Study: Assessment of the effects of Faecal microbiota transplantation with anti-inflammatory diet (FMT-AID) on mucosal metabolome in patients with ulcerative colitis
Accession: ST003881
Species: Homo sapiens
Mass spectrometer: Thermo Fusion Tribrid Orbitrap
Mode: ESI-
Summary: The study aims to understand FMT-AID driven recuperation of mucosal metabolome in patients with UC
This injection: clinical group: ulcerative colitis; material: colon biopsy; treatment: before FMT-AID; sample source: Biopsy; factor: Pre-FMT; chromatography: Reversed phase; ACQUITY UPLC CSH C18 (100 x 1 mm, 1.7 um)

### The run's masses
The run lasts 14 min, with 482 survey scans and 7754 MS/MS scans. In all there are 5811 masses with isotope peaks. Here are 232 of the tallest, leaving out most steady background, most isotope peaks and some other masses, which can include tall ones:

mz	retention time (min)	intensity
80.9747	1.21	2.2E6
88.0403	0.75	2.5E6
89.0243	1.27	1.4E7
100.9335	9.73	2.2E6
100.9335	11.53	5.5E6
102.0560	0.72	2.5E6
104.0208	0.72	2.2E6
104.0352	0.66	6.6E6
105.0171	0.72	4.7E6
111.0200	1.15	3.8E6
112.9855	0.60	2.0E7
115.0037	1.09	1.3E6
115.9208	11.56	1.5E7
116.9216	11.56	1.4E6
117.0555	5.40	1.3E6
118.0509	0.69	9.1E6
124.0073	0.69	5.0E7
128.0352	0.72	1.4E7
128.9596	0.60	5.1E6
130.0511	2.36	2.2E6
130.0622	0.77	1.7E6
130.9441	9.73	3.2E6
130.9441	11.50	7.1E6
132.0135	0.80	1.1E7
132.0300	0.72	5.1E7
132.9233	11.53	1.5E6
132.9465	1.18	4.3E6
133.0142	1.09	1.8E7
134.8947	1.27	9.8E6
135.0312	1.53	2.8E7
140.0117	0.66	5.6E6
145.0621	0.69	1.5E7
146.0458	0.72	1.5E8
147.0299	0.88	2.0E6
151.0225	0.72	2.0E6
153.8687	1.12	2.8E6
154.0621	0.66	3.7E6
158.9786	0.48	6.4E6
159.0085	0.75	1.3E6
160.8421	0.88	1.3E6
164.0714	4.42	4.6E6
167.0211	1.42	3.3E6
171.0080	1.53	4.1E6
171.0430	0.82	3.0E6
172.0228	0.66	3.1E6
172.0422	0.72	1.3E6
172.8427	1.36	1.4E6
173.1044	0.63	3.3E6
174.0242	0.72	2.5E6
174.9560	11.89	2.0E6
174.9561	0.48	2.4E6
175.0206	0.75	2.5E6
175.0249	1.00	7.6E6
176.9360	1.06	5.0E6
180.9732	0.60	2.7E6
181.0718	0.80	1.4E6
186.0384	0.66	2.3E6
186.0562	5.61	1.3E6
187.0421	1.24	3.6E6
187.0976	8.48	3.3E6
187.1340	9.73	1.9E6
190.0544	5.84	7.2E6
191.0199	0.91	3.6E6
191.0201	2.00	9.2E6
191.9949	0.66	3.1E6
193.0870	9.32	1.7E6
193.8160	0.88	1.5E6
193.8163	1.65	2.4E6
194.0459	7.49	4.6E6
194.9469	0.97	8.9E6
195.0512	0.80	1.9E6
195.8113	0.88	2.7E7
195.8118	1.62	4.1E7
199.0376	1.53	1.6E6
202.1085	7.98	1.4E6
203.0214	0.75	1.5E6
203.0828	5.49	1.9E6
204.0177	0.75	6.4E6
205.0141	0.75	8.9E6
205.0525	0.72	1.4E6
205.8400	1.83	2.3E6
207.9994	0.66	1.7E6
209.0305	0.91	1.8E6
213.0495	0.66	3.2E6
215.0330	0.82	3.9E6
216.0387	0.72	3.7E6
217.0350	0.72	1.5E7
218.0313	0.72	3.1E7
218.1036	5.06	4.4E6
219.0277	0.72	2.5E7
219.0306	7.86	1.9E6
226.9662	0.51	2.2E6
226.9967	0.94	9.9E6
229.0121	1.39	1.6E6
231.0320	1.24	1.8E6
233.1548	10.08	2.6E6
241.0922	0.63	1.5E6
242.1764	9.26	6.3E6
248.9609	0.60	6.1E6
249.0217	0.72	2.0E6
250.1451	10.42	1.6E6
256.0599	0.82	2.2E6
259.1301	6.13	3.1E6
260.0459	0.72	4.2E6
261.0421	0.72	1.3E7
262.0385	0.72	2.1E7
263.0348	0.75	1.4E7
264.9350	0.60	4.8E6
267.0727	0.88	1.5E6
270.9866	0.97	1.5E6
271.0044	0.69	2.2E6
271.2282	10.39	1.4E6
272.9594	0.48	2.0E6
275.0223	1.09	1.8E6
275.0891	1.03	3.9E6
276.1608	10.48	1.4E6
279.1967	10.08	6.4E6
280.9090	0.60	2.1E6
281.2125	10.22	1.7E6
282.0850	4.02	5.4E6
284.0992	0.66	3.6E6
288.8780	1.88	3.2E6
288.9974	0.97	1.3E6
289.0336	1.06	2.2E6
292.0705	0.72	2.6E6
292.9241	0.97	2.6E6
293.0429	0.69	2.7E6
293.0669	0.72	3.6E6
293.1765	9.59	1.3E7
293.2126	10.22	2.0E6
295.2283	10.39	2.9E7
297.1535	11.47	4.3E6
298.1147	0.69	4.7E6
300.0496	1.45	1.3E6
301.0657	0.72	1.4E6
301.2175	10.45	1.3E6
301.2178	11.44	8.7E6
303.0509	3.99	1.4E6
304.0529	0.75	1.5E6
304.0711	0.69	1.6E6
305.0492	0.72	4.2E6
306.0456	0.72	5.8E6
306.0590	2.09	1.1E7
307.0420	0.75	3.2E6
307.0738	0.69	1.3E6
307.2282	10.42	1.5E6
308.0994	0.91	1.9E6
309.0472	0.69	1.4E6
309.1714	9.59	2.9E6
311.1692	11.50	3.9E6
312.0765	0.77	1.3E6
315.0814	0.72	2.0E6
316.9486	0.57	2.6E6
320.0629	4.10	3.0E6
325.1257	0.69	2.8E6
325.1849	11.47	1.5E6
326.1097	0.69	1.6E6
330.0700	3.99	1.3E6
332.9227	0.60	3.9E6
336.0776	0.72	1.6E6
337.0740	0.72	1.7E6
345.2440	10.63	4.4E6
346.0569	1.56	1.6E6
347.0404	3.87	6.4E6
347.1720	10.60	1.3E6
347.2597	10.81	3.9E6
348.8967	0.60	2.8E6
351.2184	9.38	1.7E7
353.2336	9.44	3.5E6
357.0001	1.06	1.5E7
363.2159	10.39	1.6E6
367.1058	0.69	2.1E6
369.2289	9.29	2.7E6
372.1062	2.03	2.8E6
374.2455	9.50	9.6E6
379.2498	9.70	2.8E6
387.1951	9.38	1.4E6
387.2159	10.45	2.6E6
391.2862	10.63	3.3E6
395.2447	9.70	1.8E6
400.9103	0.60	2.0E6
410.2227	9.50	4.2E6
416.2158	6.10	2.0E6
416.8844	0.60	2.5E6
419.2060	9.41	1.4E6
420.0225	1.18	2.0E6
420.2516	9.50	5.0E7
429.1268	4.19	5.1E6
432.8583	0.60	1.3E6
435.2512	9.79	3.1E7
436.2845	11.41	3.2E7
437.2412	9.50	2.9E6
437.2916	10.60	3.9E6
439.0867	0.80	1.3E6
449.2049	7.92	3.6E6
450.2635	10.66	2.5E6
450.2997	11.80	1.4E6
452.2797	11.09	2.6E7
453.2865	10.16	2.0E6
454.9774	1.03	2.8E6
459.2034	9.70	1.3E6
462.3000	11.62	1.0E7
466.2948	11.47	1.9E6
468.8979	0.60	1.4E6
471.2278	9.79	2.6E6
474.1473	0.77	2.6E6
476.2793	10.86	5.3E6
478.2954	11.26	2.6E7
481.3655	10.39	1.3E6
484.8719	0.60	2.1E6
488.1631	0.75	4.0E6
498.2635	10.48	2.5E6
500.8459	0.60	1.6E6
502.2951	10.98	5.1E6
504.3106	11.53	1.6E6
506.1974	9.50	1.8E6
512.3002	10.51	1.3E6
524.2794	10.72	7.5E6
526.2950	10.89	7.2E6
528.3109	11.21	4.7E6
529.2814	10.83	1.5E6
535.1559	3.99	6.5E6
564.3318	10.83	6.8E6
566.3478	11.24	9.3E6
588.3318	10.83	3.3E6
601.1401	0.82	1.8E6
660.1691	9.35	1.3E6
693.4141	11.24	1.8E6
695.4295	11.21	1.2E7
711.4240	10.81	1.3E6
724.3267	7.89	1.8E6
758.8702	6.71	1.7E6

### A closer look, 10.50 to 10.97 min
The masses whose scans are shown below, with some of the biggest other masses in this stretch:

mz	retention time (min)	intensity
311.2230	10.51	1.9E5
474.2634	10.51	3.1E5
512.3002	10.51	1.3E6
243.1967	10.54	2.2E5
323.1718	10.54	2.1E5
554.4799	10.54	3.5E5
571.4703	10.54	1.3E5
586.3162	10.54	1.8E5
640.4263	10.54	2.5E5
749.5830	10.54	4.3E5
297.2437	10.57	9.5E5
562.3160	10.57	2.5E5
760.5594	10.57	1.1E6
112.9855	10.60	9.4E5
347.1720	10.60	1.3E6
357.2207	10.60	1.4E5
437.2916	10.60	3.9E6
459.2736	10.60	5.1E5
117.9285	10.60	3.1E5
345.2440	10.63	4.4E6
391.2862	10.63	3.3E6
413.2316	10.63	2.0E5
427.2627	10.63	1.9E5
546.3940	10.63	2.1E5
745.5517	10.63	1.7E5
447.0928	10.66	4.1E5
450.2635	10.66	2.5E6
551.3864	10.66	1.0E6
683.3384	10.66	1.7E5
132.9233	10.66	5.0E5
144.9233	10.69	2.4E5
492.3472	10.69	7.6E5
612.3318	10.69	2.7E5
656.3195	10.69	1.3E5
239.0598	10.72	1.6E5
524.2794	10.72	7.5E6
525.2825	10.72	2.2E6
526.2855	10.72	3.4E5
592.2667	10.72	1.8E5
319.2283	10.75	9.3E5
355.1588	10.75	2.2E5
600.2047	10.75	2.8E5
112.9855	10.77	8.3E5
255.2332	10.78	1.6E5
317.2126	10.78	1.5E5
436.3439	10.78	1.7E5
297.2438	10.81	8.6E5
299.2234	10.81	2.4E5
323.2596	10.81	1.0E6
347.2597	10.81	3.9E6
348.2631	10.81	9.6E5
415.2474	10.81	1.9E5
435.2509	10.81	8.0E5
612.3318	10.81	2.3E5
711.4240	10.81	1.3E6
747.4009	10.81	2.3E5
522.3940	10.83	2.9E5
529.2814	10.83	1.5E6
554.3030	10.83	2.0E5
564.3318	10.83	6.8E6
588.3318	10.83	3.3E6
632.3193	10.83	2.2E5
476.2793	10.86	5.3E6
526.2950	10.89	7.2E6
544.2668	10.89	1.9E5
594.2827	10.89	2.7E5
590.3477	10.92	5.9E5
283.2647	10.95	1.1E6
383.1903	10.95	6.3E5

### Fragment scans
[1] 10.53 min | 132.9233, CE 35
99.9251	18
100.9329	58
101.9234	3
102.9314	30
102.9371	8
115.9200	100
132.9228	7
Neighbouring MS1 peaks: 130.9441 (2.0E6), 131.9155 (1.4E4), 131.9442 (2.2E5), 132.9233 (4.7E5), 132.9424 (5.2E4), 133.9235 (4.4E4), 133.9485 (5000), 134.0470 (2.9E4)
Likely inorganic or metal-containing ion. (p = 0.80)

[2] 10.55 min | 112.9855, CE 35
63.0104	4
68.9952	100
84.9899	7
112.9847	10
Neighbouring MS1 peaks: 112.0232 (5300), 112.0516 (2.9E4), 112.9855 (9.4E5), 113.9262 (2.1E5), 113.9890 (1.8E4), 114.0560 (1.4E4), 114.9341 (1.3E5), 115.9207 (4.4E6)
Fragment formulas: 84.9899 CF3O-, 68.9952 CF3-. Composition C2F3O2-; not identified further. (p = 0.92)

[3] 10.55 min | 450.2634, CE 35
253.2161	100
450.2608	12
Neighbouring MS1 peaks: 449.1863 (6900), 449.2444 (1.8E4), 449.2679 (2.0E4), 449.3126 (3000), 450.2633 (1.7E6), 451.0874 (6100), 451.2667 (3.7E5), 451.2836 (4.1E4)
A weak lead: LPE 16:1, C21H42NO7P, [M-H]-. (p = 0.64)

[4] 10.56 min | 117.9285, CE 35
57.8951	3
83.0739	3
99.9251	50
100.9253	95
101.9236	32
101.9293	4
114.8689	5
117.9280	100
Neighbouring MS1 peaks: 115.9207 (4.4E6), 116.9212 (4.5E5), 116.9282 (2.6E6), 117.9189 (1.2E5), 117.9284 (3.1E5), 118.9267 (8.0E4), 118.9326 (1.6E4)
Likely inorganic or metal-containing ion. A better scan would help confirm this. (p = 0.78)

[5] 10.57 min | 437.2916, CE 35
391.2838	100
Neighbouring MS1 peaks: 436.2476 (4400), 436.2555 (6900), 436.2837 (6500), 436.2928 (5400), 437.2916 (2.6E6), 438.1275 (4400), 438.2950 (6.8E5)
Losses from the precursor: CH2O2 to 391.2838. Composition C25H41O6-; not identified further. A better scan would help confirm this. (p = 0.96)

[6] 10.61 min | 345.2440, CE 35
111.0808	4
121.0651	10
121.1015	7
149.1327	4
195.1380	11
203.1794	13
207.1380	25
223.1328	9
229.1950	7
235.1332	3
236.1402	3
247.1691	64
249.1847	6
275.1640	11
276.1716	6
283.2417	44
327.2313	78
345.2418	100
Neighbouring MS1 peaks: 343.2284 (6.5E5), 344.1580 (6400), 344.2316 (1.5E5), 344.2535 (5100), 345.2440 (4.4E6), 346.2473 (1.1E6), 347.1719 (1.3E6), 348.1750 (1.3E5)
Fragment formulas: 327.2313 C22H31O2-, 283.2417 C21H31-, 247.1691 C16H23O2-, 207.1380 C13H19O2-. Composition C22H33O3-; not identified further. (p = 1.00)

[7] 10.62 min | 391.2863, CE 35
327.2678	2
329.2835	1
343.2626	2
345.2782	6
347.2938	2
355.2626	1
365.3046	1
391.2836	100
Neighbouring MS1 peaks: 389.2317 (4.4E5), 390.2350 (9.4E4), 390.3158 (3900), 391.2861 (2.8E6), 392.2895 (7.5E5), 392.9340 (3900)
Comes out with scan 5, and together they fit one molecule, C24H40O4, as [M+HCOO]- there and [M-H]- here. Fragments: 345.2782 C23H37O2-, 327.2678 C23H35O-. C24H40O4, seen as [M-H]-. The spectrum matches Deoxycholic acid, CC(CCC(=O)O)C1CCC2C3CCC4CC(O)CCC4(C)C3CC(O)C12C (MSI level 2).

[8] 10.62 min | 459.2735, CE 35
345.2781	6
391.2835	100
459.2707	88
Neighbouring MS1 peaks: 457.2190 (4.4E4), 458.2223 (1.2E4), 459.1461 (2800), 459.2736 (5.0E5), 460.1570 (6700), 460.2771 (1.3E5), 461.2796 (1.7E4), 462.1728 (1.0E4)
Elutes with scan 7, and together they fit one molecule, C24H40O4, as [M-H]- there and [M-H+HCOONa]- here. So this ion is probably C25H40NaO6-.

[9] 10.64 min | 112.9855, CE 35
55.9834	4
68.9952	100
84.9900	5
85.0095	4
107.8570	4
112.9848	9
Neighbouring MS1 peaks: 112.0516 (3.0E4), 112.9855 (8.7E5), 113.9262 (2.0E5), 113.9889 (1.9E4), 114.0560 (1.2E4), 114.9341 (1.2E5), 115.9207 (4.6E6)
Composition C2F3O2-; not identified further. (p = 1.00)

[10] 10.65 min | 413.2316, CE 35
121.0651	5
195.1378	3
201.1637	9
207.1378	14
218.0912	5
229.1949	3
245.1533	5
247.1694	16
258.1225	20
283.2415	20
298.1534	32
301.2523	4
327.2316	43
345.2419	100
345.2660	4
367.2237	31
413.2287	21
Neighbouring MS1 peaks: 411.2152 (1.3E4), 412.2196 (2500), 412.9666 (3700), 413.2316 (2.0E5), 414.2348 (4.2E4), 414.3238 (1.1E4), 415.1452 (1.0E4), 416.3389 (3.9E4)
Losses from the precursor: CH2O2 to 367.2237. Best ion formula, uncertain: C23H34NaO5-. This ion alone may not settle the call. (p = 0.85)

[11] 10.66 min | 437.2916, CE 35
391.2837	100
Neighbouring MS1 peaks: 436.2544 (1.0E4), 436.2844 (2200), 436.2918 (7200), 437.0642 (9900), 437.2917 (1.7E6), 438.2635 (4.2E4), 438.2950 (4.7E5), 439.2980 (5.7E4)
Elutes with scan 7, and the two masses fit one molecule, C24H40O4, as [M-H]- there and [M+HCOO]- here. That would make the ion C25H41O6-.

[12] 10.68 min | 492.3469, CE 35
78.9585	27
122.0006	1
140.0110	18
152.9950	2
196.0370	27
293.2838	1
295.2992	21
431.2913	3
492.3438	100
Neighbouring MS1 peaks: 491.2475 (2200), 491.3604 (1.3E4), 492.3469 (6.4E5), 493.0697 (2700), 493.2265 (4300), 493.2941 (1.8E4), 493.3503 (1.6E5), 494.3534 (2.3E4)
Assigned ions: 431.2913 C23H44O5P-, 295.2992 C20H39O-, 196.0370 C5H11NO5P-, 152.9950 C3H6O5P-, 140.0110 C2H7NO4P-, 78.9585 O3P-. Composition C25H51NO6P-; not identified further. (p = 1.00)

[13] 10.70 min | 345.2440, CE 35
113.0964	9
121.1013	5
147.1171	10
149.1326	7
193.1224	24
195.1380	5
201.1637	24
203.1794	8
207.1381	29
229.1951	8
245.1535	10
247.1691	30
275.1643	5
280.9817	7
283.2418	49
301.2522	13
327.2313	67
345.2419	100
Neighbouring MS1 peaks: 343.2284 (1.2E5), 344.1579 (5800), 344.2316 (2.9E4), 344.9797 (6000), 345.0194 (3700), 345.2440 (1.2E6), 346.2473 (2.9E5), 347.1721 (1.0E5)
Peaks explained: 327.2313 C22H31O2-, 283.2418 C21H31-. Composition C22H33O3-; not identified further. (p = 1.00)

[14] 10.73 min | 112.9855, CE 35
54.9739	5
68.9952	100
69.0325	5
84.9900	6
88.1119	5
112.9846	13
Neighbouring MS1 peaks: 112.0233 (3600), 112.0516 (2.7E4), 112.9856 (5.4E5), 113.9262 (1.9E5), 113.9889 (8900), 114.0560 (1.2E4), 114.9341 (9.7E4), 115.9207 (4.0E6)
Assigned product ions: 84.9900 CF3O-, 68.9952 CF3-. Composition C2F3O2-; not identified further. (p = 0.97)

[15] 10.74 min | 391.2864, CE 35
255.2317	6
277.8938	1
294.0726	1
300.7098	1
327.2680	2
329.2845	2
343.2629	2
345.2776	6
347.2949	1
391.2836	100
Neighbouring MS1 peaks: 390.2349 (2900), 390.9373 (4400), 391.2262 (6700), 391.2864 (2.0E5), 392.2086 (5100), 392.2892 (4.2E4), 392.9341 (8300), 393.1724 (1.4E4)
Appears at about the same time as scan 5, and the two masses fit one molecule, C24H40O4, as [M+HCOO]- there and [M-H]- here. The ion is then C24H39O4-.

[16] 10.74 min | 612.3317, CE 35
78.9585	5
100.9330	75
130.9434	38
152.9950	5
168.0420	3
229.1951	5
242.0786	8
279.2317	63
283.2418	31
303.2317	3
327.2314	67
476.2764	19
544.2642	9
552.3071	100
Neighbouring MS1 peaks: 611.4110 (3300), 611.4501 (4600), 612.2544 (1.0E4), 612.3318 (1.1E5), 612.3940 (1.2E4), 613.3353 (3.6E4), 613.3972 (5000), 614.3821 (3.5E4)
Assigned product ions: 552.3071 C29H47NO7P-, 327.2314 C22H31O2-, 283.2418 C21H31-, 279.2317 C18H31O2-. Level 3: LPC 22:6 | C30H50NO7P | [M+HCOO]-.

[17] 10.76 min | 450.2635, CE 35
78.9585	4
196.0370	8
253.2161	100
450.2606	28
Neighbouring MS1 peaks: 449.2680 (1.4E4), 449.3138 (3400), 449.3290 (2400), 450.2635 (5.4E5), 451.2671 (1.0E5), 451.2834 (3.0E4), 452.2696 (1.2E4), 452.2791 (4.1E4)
Peaks explained: 253.2161 C16H29O2-, 196.0370 C5H11NO5P-. [M-H]- of LPE 16:1, C21H42NO7P (rule-based lipid annotation). The chain is known only by its carbons and double bonds.

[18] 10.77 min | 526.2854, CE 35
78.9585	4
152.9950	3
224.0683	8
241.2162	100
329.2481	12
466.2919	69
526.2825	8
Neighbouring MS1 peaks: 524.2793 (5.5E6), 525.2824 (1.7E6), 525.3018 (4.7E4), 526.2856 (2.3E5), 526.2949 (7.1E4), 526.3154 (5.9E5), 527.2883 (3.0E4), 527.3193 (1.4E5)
A weak lead: LPE 22:6, C27H44NO7P, [M-H]-. What was isolated is the M+2 isotope of that ion. (p = 0.59) The spectrum may be mixed.

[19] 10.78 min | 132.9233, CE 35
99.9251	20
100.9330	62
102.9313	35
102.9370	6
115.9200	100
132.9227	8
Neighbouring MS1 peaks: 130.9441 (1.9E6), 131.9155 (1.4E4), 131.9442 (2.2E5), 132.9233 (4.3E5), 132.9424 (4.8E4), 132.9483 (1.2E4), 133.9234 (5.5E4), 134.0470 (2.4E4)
Likely inorganic or metal-containing ion. (p = 0.80)

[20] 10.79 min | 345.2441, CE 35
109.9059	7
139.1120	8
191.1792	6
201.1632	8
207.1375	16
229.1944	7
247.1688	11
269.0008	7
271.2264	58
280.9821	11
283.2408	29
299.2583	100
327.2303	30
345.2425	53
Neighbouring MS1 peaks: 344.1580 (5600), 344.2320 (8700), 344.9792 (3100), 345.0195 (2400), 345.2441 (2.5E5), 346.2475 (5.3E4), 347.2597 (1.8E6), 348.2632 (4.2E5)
Losses from the precursor: H2O to 327.2303. Fragments: 327.2303 C22H31O2-, 283.2408 C21H31-. Best ion formula, uncertain: C22H33O3-.

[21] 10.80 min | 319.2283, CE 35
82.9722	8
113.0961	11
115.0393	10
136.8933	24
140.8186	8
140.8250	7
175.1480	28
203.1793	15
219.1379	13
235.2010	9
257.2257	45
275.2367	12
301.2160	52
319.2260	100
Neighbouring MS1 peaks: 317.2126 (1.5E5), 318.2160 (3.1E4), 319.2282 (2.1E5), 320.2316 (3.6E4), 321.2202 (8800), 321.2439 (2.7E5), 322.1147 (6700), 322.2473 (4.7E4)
Losses from the precursor: H2O to 301.2160, CO2 to 275.2367. Assigned ions: 301.2160 C20H29O2-, 257.2257 C19H29-, 175.1480 C13H19-. A weak lead: FA 20:4;O, C20H32O3, [M-H]-. (p = 0.63)

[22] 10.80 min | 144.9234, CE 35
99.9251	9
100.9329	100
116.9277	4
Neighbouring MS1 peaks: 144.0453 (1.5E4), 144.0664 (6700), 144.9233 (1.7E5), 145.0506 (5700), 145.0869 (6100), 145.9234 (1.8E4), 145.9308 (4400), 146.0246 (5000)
Likely inorganic or metal-containing ion. (p = 0.80)

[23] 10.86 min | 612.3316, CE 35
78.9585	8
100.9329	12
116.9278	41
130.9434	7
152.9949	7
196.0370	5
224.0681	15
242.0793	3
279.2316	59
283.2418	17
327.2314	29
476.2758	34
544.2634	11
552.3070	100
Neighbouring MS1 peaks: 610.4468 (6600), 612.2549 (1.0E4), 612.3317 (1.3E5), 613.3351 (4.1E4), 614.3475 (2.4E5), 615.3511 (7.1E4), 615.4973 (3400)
Assigned product ions: 552.3070 C29H47NO7P-, 279.2316 C18H31O2-. Fragments are those of a lysophosphatidylcholine. Mass fits LPC 22:6, C30H50NO7P, as [M+HCOO]-. The chain is known only by its carbons and double bonds.

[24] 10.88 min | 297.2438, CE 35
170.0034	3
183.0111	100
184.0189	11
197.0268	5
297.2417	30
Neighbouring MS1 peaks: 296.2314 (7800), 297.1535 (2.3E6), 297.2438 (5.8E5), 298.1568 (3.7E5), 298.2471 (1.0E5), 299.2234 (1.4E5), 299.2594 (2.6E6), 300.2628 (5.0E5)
Composition C18H33O3-; not identified further. Possibly formed in the source. The spectrum may be mixed.

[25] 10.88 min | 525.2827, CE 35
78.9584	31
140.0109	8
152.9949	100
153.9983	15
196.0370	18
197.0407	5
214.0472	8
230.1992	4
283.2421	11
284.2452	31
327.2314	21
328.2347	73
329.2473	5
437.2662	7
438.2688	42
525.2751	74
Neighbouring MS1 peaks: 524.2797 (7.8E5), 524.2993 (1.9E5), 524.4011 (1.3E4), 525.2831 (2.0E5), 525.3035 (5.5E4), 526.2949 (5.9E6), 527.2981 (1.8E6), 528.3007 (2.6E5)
A weak lead: LPE 22:6, C27H44NO7P, [M-H]-. What was isolated is the M+1 isotope of that ion. (p = 0.55)

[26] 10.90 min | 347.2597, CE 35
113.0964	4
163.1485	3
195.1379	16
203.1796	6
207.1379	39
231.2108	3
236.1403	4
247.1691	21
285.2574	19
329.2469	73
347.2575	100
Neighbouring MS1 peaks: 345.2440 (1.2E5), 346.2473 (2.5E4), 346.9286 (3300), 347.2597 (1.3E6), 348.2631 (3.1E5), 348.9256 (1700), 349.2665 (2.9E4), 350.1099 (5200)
Losses from the precursor: H2O to 329.2469. Assigned product ions: 329.2469 C22H33O2-, 285.2574 C21H33-, 247.1691 C16H23O2-, 207.1379 C13H19O2-. Ion C22H35O3-, likely [M-H]- of C22H36O3; structure open. (p = 0.98)

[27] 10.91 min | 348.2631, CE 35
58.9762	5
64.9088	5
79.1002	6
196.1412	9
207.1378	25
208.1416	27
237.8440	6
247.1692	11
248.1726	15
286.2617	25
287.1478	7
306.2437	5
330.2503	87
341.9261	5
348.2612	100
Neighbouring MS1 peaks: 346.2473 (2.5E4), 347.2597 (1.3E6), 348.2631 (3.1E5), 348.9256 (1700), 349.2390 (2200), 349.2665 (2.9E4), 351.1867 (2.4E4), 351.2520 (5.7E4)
Losses from the precursor: H2O to 330.2503. Composition C22H35O3-; not identified further. What was isolated is the M+1 isotope of that ion.

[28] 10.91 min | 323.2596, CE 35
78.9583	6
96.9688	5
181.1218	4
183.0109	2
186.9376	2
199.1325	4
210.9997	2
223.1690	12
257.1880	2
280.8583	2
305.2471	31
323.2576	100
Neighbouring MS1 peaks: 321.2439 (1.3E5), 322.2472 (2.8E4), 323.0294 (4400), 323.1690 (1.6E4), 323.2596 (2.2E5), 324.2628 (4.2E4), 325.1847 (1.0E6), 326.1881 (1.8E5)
Losses from the precursor: H2O to 305.2471. Assigned ions: 305.2471 C20H33O2-, 223.1690 C14H23O2-. A weak lead: FA 20:2;O, C20H36O3, [M-H]-. (p = 0.65)

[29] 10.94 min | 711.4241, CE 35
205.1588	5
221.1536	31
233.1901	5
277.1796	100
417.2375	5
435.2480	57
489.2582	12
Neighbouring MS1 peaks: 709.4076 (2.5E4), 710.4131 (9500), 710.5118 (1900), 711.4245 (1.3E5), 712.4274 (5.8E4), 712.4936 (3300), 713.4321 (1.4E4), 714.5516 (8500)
Fragments: 435.2480 C23H35N2O6-, 277.1796 C17H25O3-. Ion C40H59N2O9-, likely [M-H]- of C40H60N2O9; structure open. (p = 0.88). Likely class: Carboxylic acids and derivatives.
Candidates for C40H60N2O9 [M-H]-, with the chance of each: CC(C)(C)c1cc(CCC(=O)OCCNC(=O)C(=O)NCCOC(=O)CCc2cc(C(C)(C)C)c(O)c(C(C)(C)C)c2O)cc(C(C)(C)C)c1O (in silico) 0.13; CC(C)(C)c1cc(CCC(=O)OCCNC(=O)C(=O)NCCOC(=O)CCc2cc(C(C)(C)C)c(O)c(C(C)(C)CO)c2)cc(C(C)(C)C)c1O (in silico) 0.07; something else 0.80

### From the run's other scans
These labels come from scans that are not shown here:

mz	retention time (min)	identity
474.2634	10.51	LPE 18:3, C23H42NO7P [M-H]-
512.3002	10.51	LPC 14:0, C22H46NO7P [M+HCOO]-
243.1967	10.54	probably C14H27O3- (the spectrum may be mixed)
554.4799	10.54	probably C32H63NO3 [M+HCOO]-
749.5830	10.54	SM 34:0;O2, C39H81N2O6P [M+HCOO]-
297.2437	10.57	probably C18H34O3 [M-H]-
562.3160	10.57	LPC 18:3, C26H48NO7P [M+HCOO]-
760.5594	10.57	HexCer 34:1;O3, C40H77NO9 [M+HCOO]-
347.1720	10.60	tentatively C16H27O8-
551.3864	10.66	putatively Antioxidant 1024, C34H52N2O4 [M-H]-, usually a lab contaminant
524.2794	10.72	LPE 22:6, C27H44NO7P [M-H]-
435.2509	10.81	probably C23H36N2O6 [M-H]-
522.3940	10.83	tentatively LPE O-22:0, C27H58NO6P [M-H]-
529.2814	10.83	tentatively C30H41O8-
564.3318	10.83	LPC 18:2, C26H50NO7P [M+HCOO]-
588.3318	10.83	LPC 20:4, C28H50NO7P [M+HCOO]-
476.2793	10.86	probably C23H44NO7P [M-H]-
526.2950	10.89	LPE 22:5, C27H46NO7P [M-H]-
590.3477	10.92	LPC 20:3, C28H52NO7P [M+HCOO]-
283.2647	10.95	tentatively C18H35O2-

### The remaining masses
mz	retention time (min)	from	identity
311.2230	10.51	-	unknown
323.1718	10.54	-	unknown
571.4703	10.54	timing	probably [M+NO3]- of the molecule that gives 554.4799 (C32H63NO3)
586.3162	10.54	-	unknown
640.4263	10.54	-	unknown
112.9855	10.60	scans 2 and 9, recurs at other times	C2F3O2- (perhaps background, or a peak's tail)
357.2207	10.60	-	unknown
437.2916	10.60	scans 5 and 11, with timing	probably [M+HCOO]- of the molecule that gives 391.2862 (putatively Deoxycholic acid)
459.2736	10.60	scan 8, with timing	probably [M-H+HCOONa]- of the molecule that gives 391.2862 (putatively Deoxycholic acid)
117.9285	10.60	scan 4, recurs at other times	probably an inorganic or metal-containing ion (perhaps background, or a peak's tail)
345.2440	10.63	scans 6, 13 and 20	C22H33O3-
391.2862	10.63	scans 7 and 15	putatively Deoxycholic acid, C24H40O4 [M-H]-
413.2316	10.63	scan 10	tentatively C23H34NaO5-
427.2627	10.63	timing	probably [M+Cl]- of the molecule that gives 391.2862 (putatively Deoxycholic acid)
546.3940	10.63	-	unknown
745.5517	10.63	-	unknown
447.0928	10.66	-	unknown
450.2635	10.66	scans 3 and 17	LPE 16:1, C21H42NO7P [M-H]-
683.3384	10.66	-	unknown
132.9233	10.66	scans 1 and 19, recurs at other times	probably an inorganic or metal-containing ion (perhaps background, or a peak's tail)
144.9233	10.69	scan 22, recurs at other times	probably an inorganic or metal-containing ion (perhaps background, or a peak's tail)
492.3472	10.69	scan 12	C25H51NO6P-
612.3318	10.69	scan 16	LPC 22:6, C30H50NO7P [M+HCOO]-
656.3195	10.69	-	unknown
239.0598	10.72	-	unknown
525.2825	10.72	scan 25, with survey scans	probably an isotope peak of 524.2794
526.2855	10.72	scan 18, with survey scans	probably an isotope peak of 524.2794
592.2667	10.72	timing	probably [M-H+HCOONa]- of the molecule that gives 524.2794 (LPE 22:6)
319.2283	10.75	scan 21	tentatively FA 20:4;O, C20H32O3 [M-H]-
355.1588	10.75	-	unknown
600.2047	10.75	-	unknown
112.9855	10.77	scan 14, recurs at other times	C2F3O2- (perhaps background, or a peak's tail)
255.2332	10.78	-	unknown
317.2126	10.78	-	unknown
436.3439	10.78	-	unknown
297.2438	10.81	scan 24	probably C18H33O3- (the spectrum may be mixed)
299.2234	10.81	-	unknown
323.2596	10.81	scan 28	tentatively FA 20:2;O, C20H36O3 [M-H]-
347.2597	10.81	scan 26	probably C22H36O3 [M-H]-
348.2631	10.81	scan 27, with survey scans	probably an isotope peak of 347.2597
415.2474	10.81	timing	probably [M-H+HCOONa]- of the molecule that gives 347.2597 (C22H36O3)
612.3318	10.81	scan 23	LPC 22:6, C30H50NO7P [M+HCOO]-
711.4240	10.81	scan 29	probably C40H60N2O9 [M-H]-
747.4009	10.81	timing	probably [M+Cl]- of the molecule that gives 711.4240 (C40H60N2O9)
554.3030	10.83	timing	probably [M+Cl]- of the molecule that gives 564.3318 (LPC 18:2)
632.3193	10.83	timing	probably [M+HCOO+HCOONa]- of the molecule that gives 564.3318 (LPC 18:2)
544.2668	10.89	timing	probably [M-H+HCOONa]- of the molecule that gives 476.2793 (C23H44NO7P)
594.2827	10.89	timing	probably [M-H+HCOONa]- of the molecule that gives 526.2950 (LPE 22:5)
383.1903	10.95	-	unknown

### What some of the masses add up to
- At 10.54 min, 2 masses probably come from one molecule, C32H63NO3: 554.4799 [M+HCOO]- and 571.4703 [M+NO3]-.
- At 10.63 min, 4 masses probably come from one molecule, putatively Deoxycholic acid (C24H40O4): 391.2862 [M-H]-, 437.2916 [M+HCOO]-, 427.2627 [M+Cl]- and 459.2736 [M-H+HCOONa]-.
- At 10.72 min, 2 masses probably come from one molecule, LPE 22:6 (C27H44NO7P): 524.2794 [M-H]- and 592.2667 [M-H+HCOONa]-.
- At 10.81 min, 2 masses probably come from one molecule, C22H36O3: 347.2597 [M-H]- and 415.2474 [M-H+HCOONa]-.
- At 10.81 min, 2 masses probably come from one molecule, C40H60N2O9: 711.4240 [M-H]- and 747.4009 [M+Cl]-.
- At 10.83 min, 3 masses probably come from one molecule, LPC 18:2 (C26H50NO7P): 564.3318 [M+HCOO]-, 554.3030 [M+Cl]- and 632.3193 [M+HCOO+HCOONa]-.
- At 10.86 min, 2 masses probably come from one molecule, C23H44NO7P: 476.2793 [M-H]- and 544.2668 [M-H+HCOONa]-.
- At 10.89 min, 2 masses probably come from one molecule, LPE 22:5 (C27H46NO7P): 526.2950 [M-H]- and 594.2827 [M-H+HCOONa]-.